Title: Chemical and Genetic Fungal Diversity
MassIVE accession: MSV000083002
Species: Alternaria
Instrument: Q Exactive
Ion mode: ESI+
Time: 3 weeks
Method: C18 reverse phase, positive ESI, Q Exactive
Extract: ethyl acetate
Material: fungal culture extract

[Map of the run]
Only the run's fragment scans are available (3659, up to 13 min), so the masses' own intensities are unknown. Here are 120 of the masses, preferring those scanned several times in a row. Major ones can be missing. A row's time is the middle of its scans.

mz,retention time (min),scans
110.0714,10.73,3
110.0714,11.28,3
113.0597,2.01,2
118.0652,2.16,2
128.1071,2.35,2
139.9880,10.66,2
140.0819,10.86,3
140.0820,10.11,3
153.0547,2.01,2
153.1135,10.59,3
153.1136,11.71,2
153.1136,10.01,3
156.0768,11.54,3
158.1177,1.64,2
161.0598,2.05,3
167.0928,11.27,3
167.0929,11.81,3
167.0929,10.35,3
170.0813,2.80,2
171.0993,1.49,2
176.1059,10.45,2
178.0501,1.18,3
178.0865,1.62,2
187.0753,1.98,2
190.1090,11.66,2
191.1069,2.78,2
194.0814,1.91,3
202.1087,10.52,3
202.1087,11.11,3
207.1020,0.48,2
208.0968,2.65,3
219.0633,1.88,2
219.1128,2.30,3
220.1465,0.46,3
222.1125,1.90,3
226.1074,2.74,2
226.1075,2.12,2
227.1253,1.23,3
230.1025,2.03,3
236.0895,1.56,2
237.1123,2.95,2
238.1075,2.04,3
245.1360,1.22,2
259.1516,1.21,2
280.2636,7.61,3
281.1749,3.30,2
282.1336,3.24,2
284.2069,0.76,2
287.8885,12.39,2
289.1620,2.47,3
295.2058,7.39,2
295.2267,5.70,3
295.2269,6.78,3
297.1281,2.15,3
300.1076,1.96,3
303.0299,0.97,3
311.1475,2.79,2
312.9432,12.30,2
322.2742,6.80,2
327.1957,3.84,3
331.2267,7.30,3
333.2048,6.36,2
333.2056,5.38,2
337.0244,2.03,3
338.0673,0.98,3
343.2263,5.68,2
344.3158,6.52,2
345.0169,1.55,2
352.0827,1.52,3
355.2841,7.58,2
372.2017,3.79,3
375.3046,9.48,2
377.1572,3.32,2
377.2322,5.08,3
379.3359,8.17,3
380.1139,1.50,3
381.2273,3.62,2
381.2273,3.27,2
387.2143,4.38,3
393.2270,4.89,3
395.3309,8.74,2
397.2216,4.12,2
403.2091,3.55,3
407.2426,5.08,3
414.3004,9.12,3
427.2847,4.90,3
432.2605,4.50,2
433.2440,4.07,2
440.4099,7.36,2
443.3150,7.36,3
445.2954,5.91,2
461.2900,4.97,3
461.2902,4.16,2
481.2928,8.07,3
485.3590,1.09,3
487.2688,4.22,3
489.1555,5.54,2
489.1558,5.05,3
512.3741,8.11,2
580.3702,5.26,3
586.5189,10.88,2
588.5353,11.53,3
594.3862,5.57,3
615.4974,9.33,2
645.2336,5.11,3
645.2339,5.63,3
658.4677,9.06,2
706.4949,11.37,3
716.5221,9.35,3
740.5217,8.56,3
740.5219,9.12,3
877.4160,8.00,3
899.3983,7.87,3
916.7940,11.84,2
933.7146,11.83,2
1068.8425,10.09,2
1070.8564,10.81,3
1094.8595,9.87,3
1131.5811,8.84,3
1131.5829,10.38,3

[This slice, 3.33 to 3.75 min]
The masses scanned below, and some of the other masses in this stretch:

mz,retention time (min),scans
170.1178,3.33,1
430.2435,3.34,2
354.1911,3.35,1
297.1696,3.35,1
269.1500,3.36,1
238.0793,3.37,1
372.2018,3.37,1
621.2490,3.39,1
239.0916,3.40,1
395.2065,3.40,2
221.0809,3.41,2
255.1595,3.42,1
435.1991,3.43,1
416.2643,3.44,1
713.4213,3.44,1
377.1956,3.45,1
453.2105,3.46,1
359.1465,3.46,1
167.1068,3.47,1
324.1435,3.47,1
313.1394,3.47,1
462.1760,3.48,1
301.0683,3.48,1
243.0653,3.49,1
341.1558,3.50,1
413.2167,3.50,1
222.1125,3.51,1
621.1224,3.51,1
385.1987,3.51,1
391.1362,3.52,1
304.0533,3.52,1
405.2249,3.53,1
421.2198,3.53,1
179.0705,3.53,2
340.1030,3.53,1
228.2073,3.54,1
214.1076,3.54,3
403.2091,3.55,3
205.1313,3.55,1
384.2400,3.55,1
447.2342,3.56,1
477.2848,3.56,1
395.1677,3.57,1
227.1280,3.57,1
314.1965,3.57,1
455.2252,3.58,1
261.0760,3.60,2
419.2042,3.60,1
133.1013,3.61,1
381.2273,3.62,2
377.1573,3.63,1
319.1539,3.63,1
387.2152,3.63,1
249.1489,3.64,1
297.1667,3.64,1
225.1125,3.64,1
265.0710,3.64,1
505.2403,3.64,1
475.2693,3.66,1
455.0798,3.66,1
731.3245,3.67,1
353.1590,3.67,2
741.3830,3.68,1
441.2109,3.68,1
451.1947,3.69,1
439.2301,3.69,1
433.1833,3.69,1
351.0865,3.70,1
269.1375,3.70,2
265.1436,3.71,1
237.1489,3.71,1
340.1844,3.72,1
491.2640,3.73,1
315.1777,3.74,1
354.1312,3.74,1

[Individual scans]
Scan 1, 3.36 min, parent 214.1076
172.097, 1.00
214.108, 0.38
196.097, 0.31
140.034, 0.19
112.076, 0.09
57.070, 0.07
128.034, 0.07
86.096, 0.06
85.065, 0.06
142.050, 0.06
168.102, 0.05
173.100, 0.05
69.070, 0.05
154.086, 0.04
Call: Ion C10H16NO4+, likely [M+H]+ of C10H15NO4; structure open. Estimated probability 0.95.
Peaks: 57.070 C4H9+ | 69.070 C5H9+ | 85.065 C5H9O+ | 86.096 C5H12N+ | 112.076 C6H10NO+ | 128.034 C5H6NO3+ loss of C5H10O | 140.034 C6H6NO3+ loss of C4H10O | 142.050 C6H8NO3+ loss of C4H8O | 154.086 C8H12NO2+ loss of C2H4O2 | 168.102 C9H14NO2+ loss of CH2O2 | 172.097 C8H14NO3+ loss of C2H2O | 196.097 C10H14NO3+ loss of H2O | 214.108 C10H16NO4+ precursor

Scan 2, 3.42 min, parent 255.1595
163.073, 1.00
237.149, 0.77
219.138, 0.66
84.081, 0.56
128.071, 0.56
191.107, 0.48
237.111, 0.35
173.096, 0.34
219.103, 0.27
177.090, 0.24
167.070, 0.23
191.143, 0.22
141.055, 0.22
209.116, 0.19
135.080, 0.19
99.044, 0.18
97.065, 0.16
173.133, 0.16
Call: Mass differences fit H2O to 237.149, 2 H2O to 219.138, CH2O2 + H2O to 191.143. Low-mass fragments fit 141.055 C7H9O3+, 135.080 C9H11O+, 99.044 C5H7O2+, 97.065 C6H9O+, 84.081 C5H10N+. Commonly read as 84.081 (lysine or pipecolate immonium), though other structures fit.

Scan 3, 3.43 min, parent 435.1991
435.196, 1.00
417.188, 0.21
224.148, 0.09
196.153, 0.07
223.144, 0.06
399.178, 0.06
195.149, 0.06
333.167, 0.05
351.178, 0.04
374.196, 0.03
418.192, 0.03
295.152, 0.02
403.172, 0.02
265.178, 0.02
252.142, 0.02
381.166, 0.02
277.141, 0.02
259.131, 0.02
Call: Mass differences fit H2O to 417.188, CH4O to 403.172, 2 H2O to 399.178.

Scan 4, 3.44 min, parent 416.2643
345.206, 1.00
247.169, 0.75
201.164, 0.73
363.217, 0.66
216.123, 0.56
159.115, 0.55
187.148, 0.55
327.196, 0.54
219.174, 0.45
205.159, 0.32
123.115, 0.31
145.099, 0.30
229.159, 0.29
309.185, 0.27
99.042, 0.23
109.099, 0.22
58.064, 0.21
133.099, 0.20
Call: Ion formula probably C21H38NO7+. A better scan would help confirm this.

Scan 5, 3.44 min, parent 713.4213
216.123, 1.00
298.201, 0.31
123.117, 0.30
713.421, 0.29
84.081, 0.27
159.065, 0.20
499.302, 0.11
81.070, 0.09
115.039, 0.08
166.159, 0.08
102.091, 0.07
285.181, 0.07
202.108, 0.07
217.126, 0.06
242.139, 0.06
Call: Ion formula probably C36H61N2O12+. Estimated probability 0.67.
Peaks: 81.070 C6H9+ | 84.081 C5H10N+ | 102.091 C5H12NO+ | 115.039 C5H7O3+ | 123.117 C9H15+ | 159.065 C7H11O4+ | 166.159 C11H20N+ | 202.108 C9H16NO4+ | 216.123 C10H18NO4+ | 242.139 C12H20NO4+ | 285.181 C14H25N2O4+ | 298.201 C16H28NO4+ | 499.302 C25H43N2O8+ | 713.421 C36H61N2O12+ precursor

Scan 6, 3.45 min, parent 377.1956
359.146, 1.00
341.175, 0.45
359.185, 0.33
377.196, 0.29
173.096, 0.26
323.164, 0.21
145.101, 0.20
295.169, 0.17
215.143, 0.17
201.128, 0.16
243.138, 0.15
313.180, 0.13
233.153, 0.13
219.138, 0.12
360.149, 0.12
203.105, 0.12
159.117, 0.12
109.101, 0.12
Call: Ion C21H29O6+, likely [M+H]+ of C21H28O6; structure open. Estimated probability 0.85.
Candidates for C21H28O6 [M+H]+, with the chance of each: 11% CC12OC=C3CCC4C(C(=O)OC(CO1)C32)C(O)C=C1CC(O)CCC14C | 6% CC12CCC(O)CC1=CCC1C(=O)OC3COC4(C)OC=C(CCC12)C34O | 83% none of these
Peaks: 109.101 C8H13+ | 145.101 C11H13+ | 159.117 C12H15+ | 173.096 C12H13O+ | 201.128 C14H17O+ | 215.143 C15H19O+ | 219.138 C14H19O2+ | 233.153 C15H21O2+ | 243.138 C16H19O2+ | 295.169 C20H23O2+ | 313.180 C20H25O3+ loss of CH2O2 + H2O | 323.164 C21H23O3+ loss of 3 H2O | 341.175 C21H25O4+ loss of 2 H2O | 359.185 C21H27O5+ loss of H2O | 377.196 C21H29O6+ precursor

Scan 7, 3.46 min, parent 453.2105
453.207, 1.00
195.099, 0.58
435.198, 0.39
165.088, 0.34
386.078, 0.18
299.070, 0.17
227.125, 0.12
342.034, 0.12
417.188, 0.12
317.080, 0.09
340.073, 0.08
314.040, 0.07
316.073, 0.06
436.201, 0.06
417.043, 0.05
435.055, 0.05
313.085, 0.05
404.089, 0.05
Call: Ion C21H34NaO9+, likely [M+Na]+ of C21H34O9; structure open. A better scan would help confirm this. Estimated probability 0.82.
Peaks: 165.088 C8H14NaO2+ | 195.099 C9H16NaO3+ | 227.125 C10H20NaO4+ | 435.198 C21H32NaO8+ loss of H2O | 453.207 C21H34NaO9+ precursor

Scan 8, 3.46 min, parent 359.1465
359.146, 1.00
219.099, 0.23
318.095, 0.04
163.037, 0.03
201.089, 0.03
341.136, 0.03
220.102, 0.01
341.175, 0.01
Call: Ion C18H24NaO6+, likely [M+Na]+ of C18H24O6; structure open. Estimated probability 0.97.
Peaks: 163.037 C7H8NaO3+ | 201.089 C11H14NaO2+ | 219.099 C11H16NaO3+ | 341.136 C18H22NaO5+ loss of H2O | 359.146 C18H24NaO6+ precursor

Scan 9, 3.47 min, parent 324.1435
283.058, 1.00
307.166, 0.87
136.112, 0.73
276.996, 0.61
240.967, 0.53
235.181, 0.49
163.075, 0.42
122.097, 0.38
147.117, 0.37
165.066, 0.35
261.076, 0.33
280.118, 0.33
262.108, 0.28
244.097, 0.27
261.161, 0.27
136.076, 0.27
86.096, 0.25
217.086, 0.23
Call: Ion formula probably C16H22NO6+. A better scan would help confirm this. Estimated probability 0.85.
Peaks: 147.117 C11H15+ | 163.075 C10H11O2+ | 217.086 C13H13O3+ | 244.097 C14H14NO3+ | 261.076 C14H13O5+ | 262.108 C14H16NO4+ loss of C2H6O2 | 280.118 C14H18NO5+ loss of C2H4O

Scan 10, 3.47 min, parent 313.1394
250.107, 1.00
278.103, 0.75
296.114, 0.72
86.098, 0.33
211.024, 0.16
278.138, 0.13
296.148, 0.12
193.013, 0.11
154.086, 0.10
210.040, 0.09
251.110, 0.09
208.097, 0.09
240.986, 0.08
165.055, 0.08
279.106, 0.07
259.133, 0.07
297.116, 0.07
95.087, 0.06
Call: Ion C14H21N2O6+, likely [M+NH4]+ of C14H17NO6; structure open. Estimated probability 0.89.
Peaks: 154.086 C8H12NO2+ | 165.055 C9H9O3+ | 208.097 C11H14NO3+ | 210.040 C9H8NO5+ | 211.024 C9H7O6+ | 250.107 C13H16NO4+ loss of CH5NO2 | 278.103 C14H16NO5+ loss of H2O + NH3 | 296.114 C14H18NO6+ loss of NH3

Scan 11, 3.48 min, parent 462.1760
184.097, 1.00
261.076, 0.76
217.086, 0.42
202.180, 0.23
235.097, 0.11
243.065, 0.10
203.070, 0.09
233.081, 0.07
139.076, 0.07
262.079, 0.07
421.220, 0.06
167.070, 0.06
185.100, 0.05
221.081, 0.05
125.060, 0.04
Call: Ion C23H28NO9+, likely [M+H]+ of C23H27NO9; structure open. Estimated probability 0.80.
Peaks: 125.060 C7H9O2+ | 139.076 C8H11O2+ | 167.070 C9H11O3+ | 184.097 C9H14NO3+ | 203.070 C12H11O3+ | 217.086 C13H13O3+ | 221.081 C12H13O4+ | 233.081 C13H13O4+ | 235.097 C13H15O4+ | 243.065 C14H11O4+ | 261.076 C14H13O5+

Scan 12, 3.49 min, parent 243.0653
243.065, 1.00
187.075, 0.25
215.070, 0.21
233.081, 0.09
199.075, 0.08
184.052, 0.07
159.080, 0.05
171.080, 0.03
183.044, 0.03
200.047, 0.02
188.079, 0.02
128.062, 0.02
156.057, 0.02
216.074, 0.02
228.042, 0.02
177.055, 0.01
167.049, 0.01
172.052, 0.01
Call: Ion C14H11O4+, likely [M+H]+ of C14H10O4; structure open. Estimated probability 0.89.
Peaks: 159.080 C11H11O+ loss of C3O3 | 167.049 C12H7O+ loss of C2H4O3 | 171.080 C12H11O+ loss of C2O3 | 177.055 C10H9O3+ loss of C4H2O | 183.044 C12H7O2+ loss of C2H4O2 | 184.052 C12H8O2+• | 187.075 C12H11O2+ loss of C2O2 | 199.075 C13H11O2+ loss of CO2 | 215.070 C13H11O3+ loss of CO | 243.065 C14H11O4+ precursor

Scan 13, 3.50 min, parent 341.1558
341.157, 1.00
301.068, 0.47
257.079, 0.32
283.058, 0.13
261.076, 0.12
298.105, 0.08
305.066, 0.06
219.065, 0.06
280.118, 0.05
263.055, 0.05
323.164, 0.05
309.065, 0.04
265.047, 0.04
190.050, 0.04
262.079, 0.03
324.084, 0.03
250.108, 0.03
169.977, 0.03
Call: No annotation.

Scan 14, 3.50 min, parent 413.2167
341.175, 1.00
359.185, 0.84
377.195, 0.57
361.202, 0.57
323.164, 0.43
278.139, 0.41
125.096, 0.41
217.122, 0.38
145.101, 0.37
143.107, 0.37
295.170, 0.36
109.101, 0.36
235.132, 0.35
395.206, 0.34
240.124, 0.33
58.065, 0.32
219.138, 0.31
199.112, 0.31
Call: Ion C21H33O8+, likely [M+H]+ of C21H32O8; structure open. Estimated probability 0.87.
Peaks: 109.101 C8H13+ | 125.096 C8H13O+ | 143.107 C8H15O2+ | 145.101 C11H13+ | 199.112 C14H15O+ | 217.122 C14H17O2+ | 219.138 C14H19O2+ | 295.170 C20H23O2+ | 323.164 C21H23O3+ | 341.175 C21H25O4+ | 359.185 C21H27O5+ loss of 3 H2O | 377.195 C21H29O6+ loss of 2 H2O | 395.206 C21H31O7+ loss of H2O

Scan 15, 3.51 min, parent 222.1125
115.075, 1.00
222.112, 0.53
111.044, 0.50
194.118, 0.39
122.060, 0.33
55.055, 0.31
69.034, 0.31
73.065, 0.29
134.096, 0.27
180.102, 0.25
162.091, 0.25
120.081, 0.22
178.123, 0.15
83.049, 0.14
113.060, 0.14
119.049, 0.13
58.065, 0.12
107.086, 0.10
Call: The ion is C12H16NO3+. Estimated probability 0.99.
Peaks: 55.055 C4H7+ | 58.065 C3H8N+ | 69.034 C4H5O+ | 73.065 C4H9O+ | 83.049 C5H7O+ | 107.086 C8H11+ | 111.044 C6H7O2+ | 113.060 C6H9O2+ | 115.075 C6H11O2+ | 119.049 C8H7O+ | 120.081 C8H10N+ | 122.060 C7H8NO+ | 134.096 C9H12N+ loss of C3H4O3 | 162.091 C10H12NO+ loss of C2H4O2 | 178.123 C11H16NO+ loss of CO2 | 180.102 C10H14NO2+ loss of C2H2O | 194.118 C11H16NO2+ loss of CO | 222.112 C12H16NO3+ precursor

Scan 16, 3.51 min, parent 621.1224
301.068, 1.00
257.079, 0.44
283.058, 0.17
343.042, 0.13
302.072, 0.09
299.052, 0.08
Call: Ion formula probably C29H26NaO14+. Another ion of the same compound would help confirm this. Estimated probability 0.77.
Peaks: 257.079 C13H14NaO4+ | 283.058 C14H12NaO5+ | 299.052 C14H12NaO6+ | 301.068 C14H14NaO6+ | 343.042 C15H12NaO8+

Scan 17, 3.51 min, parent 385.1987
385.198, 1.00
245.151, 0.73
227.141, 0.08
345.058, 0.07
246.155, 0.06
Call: Ion C21H30NaO5+, likely [M+Na]+ of C21H30O5; structure open. Estimated probability 0.81.
Peaks: 227.141 C14H20NaO+ | 245.151 C14H22NaO2+ | 385.198 C21H30NaO5+ precursor

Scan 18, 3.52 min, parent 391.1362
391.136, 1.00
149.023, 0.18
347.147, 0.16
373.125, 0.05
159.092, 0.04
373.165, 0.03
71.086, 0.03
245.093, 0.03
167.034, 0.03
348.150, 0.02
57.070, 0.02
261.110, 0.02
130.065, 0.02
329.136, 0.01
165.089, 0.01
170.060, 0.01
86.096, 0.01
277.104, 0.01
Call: Ion C18H24NaO8+, likely [M+Na]+ of C18H24O8; structure open. Estimated probability 0.97.
Peaks: 57.070 C4H9+ | 71.086 C5H11+ | 149.023 C8H5O3+ | 165.089 C8H14NaO2+ | 167.034 C8H7O4+ | 261.110 C13H18NaO4+ | 277.104 C13H18NaO5+ | 329.136 C17H22NaO5+ loss of CH2O3 | 347.147 C17H24NaO6+ loss of CO2 | 373.125 C18H22NaO7+ loss of H2O | 391.136 C18H24NaO8+ precursor

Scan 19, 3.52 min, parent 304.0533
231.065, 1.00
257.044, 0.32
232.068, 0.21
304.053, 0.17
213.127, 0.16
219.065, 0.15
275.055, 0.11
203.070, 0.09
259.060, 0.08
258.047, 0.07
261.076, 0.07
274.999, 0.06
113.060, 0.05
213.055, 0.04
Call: The ion is C15H11O7+. The selected precursor is its M+1 isotope peak. Estimated probability 0.97.

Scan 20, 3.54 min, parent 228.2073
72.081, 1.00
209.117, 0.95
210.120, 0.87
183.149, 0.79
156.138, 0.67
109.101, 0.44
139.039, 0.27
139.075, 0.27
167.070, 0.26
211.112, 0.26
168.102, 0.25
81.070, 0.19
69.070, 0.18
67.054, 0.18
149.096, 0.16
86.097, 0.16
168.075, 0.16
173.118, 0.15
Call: The ion is C12H26N3O+. A better scan would help confirm this.

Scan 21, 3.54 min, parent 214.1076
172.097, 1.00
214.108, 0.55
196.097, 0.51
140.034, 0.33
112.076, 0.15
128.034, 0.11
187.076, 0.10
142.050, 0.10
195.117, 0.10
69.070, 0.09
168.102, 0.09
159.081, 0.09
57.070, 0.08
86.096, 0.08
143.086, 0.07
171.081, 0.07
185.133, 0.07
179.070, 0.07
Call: Ion C10H16NO4+, likely [M+H]+ of C10H15NO4; structure open. Estimated probability 0.92.
Peaks: 57.070 C4H9+ | 69.070 C5H9+ | 86.096 C5H12N+ | 112.076 C6H10NO+ | 128.034 C5H6NO3+ loss of C5H10O | 140.034 C6H6NO3+ loss of C4H10O | 142.050 C6H8NO3+ loss of C4H8O | 168.102 C9H14NO2+ loss of CH2O2 | 172.097 C8H14NO3+ loss of C2H2O | 179.070 C10H11O3+ loss of H2O + NH3 | 196.097 C10H14NO3+ loss of H2O | 214.108 C10H16NO4+ precursor

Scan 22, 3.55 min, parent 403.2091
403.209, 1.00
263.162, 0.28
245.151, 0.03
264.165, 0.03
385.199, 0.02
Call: Ion C21H32NaO6+, likely [M+Na]+ of C21H32O6; structure open. Estimated probability 0.98.
Peaks: 245.151 C14H22NaO2+ | 263.162 C14H24NaO3+ | 385.199 C21H30NaO5+ loss of H2O | 403.209 C21H32NaO6+ precursor

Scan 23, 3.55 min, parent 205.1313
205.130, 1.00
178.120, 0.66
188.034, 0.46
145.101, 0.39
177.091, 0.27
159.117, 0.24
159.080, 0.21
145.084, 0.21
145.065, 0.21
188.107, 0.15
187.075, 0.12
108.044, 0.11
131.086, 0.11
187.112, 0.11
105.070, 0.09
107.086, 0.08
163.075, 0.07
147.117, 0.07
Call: Ion formula probably C10H18N2NaO+. A better scan would help confirm this.

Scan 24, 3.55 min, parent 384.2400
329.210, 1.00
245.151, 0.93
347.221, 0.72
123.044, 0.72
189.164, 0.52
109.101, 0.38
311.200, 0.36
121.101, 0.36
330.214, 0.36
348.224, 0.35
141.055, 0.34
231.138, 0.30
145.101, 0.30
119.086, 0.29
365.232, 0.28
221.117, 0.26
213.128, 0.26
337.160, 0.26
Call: Low-mass fragments fit 145.101 C11H13+, 141.055 C7H9O3+, 123.044 C7H7O2+, 121.101 C9H13+, 119.086 C9H11+, 109.101 C8H13+.

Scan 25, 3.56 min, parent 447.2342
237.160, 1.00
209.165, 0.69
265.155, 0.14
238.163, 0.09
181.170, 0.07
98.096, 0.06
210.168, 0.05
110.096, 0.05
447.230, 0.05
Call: Tentative formulas, best first: C20H35N2O9+, score 0.59. Under C20H35N2O9+: assigned product ions: 265.155 C14H21N2O3+, 237.160 C13H21N2O2+, 209.165 C12H21N2O+, 181.170 C11H21N2+, 110.096 C7H12N+, 98.096 C6H12N+.

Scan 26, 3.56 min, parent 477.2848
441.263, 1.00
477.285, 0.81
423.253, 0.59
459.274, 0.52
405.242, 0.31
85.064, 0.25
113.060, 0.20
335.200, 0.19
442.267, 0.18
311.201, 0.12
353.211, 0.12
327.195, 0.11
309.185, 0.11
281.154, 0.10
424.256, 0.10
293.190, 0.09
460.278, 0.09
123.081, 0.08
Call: The ion is C27H41O7+. Estimated probability 1.00.
Peaks: 113.060 C6H9O2+ | 123.081 C8H11O+ | 311.201 C21H27O2+ | 327.195 C21H27O3+ | 405.242 C27H33O3+ | 423.253 C27H35O4+ loss of 3 H2O | 441.263 C27H37O5+ loss of 2 H2O | 459.274 C27H39O6+ loss of H2O | 477.285 C27H41O7+ precursor

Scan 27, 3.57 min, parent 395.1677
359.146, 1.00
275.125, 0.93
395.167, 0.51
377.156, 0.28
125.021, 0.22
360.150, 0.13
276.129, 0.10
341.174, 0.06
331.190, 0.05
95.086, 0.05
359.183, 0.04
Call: Ion C18H28NaO8+, likely [M+Na]+ of C18H28O8; structure open. Estimated probability 0.82.
Peaks: 95.086 C7H11+ | 125.021 C4H6NaO3+ | 275.125 C14H20NaO4+ | 377.156 C18H26NaO7+ loss of H2O | 395.167 C18H28NaO8+ precursor

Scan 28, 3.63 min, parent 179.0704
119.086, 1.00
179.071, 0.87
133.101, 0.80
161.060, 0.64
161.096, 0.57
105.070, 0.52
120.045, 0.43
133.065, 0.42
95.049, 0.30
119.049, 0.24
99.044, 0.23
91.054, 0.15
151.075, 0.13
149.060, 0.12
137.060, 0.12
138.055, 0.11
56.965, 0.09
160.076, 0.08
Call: Ion C10H11O3+, likely [M+H]+ of C10H10O3; structure open. Estimated probability 0.77.
Peaks: 91.054 C7H7+ loss of C3H4O3 | 95.049 C6H7O+ loss of C4H4O2 | 99.044 C5H7O2+ loss of C5H4O | 105.070 C8H9+ loss of C2H2O3 | 119.049 C8H7O+ loss of C2H4O2 | 133.065 C9H9O+ loss of CH2O2 | 137.060 C8H9O2+ loss of C2H2O | 149.060 C9H9O2+ loss of CH2O | 151.075 C9H11O2+ loss of CO | 161.060 C10H9O2+ loss of H2O | 179.071 C10H11O3+ precursor

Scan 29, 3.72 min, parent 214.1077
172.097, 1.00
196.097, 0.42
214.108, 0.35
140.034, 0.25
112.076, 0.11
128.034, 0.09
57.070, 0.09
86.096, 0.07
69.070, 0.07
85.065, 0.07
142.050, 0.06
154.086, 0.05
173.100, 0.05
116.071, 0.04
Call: Ion C10H16NO4+, likely [M+H]+ of C10H15NO4; structure open. Estimated probability 0.95.
Peaks: 57.070 C4H9+ | 69.070 C5H9+ | 85.065 C5H9O+ | 86.096 C5H12N+ | 112.076 C6H10NO+ | 116.071 C5H10NO2+ loss of C5H6O2 | 128.034 C5H6NO3+ loss of C5H10O | 140.034 C6H6NO3+ loss of C4H10O | 142.050 C6H8NO3+ loss of C4H8O | 154.086 C8H12NO2+ loss of C2H4O2 | 172.097 C8H14NO3+ loss of C2H2O | 196.097 C10H14NO3+ loss of H2O | 214.108 C10H16NO4+ precursor

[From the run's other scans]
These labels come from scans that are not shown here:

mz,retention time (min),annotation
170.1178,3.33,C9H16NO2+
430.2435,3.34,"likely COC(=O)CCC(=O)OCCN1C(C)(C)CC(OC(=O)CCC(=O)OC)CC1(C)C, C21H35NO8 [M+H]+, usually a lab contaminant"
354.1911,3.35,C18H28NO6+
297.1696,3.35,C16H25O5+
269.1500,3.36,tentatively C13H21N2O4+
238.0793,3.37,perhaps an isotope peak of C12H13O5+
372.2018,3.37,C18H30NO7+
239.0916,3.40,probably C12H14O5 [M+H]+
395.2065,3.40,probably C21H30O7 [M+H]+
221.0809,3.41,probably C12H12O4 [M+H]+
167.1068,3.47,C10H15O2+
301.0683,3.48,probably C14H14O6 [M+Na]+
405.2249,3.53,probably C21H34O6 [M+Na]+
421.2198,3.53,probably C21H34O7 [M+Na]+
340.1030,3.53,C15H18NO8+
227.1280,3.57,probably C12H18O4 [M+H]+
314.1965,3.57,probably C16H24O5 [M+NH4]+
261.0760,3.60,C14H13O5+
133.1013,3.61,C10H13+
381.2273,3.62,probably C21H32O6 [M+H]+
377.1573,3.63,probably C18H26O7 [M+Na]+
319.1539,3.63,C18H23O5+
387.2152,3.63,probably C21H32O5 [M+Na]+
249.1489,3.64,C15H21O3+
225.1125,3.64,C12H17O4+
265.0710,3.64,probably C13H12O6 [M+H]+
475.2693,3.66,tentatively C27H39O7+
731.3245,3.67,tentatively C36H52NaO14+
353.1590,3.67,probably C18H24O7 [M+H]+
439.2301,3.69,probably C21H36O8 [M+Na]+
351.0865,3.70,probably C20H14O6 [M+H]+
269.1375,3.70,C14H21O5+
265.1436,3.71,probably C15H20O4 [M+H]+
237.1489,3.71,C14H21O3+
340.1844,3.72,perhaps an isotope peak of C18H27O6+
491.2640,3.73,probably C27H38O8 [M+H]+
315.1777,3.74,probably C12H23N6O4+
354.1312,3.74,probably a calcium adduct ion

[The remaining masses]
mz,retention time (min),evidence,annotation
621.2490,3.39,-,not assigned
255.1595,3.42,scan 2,not assigned
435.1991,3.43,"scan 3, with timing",probably [M+Na]+ of the molecule that gives 413.2167 (C21H32O8)
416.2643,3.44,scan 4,tentatively C21H38NO7+
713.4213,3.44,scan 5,tentatively C36H61N2O12+
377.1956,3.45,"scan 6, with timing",probably [M+H-2H2O]+ of the molecule that gives 413.2167 (C21H32O8)
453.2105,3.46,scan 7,probably C21H34O9 [M+Na]+
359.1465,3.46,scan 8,probably C18H24O6 [M+Na]+
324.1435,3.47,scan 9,tentatively C16H22NO6+
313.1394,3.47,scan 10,probably C14H17NO6 [M+NH4]+
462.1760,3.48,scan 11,probably C23H27NO9 [M+H]+
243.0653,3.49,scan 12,probably C14H10O4 [M+H]+
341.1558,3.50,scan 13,not assigned
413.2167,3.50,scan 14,probably C21H32O8 [M+H]+
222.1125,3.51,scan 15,C12H16NO3+
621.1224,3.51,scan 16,tentatively C29H26NaO14+
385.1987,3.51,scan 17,probably C21H30O5 [M+Na]+
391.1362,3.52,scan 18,probably C18H24O8 [M+Na]+
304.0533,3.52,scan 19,perhaps an isotope peak of C15H11O7+
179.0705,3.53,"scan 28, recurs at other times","probably C10H10O3 [M+H]+ (perhaps background, or a peak's tail)"
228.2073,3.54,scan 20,probably C12H26N3O+
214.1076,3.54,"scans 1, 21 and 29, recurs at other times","probably C10H15NO4 [M+H]+ (perhaps background, or a peak's tail)"
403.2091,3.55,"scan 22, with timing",probably [M+Na]+ of the molecule that gives 381.2273 (C21H32O6)
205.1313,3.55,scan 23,tentatively C10H18N2NaO+
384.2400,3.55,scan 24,not assigned
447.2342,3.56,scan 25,not assigned
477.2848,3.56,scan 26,C27H41O7+
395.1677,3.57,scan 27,probably C18H28O8 [M+Na]+
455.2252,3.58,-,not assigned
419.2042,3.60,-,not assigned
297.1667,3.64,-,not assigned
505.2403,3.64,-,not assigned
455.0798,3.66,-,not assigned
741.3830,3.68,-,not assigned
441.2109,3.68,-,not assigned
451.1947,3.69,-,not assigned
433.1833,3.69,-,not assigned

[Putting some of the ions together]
- At 3.50 min, 3 masses probably come from one molecule, C21H32O8: 413.2167 [M+H]+, 435.1991 [M+Na]+ and 377.1956 [M+H-2H2O]+.
- At 3.62 min, 2 masses probably come from one molecule, C21H32O6: 381.2273 [M+H]+ and 403.2091 [M+Na]+.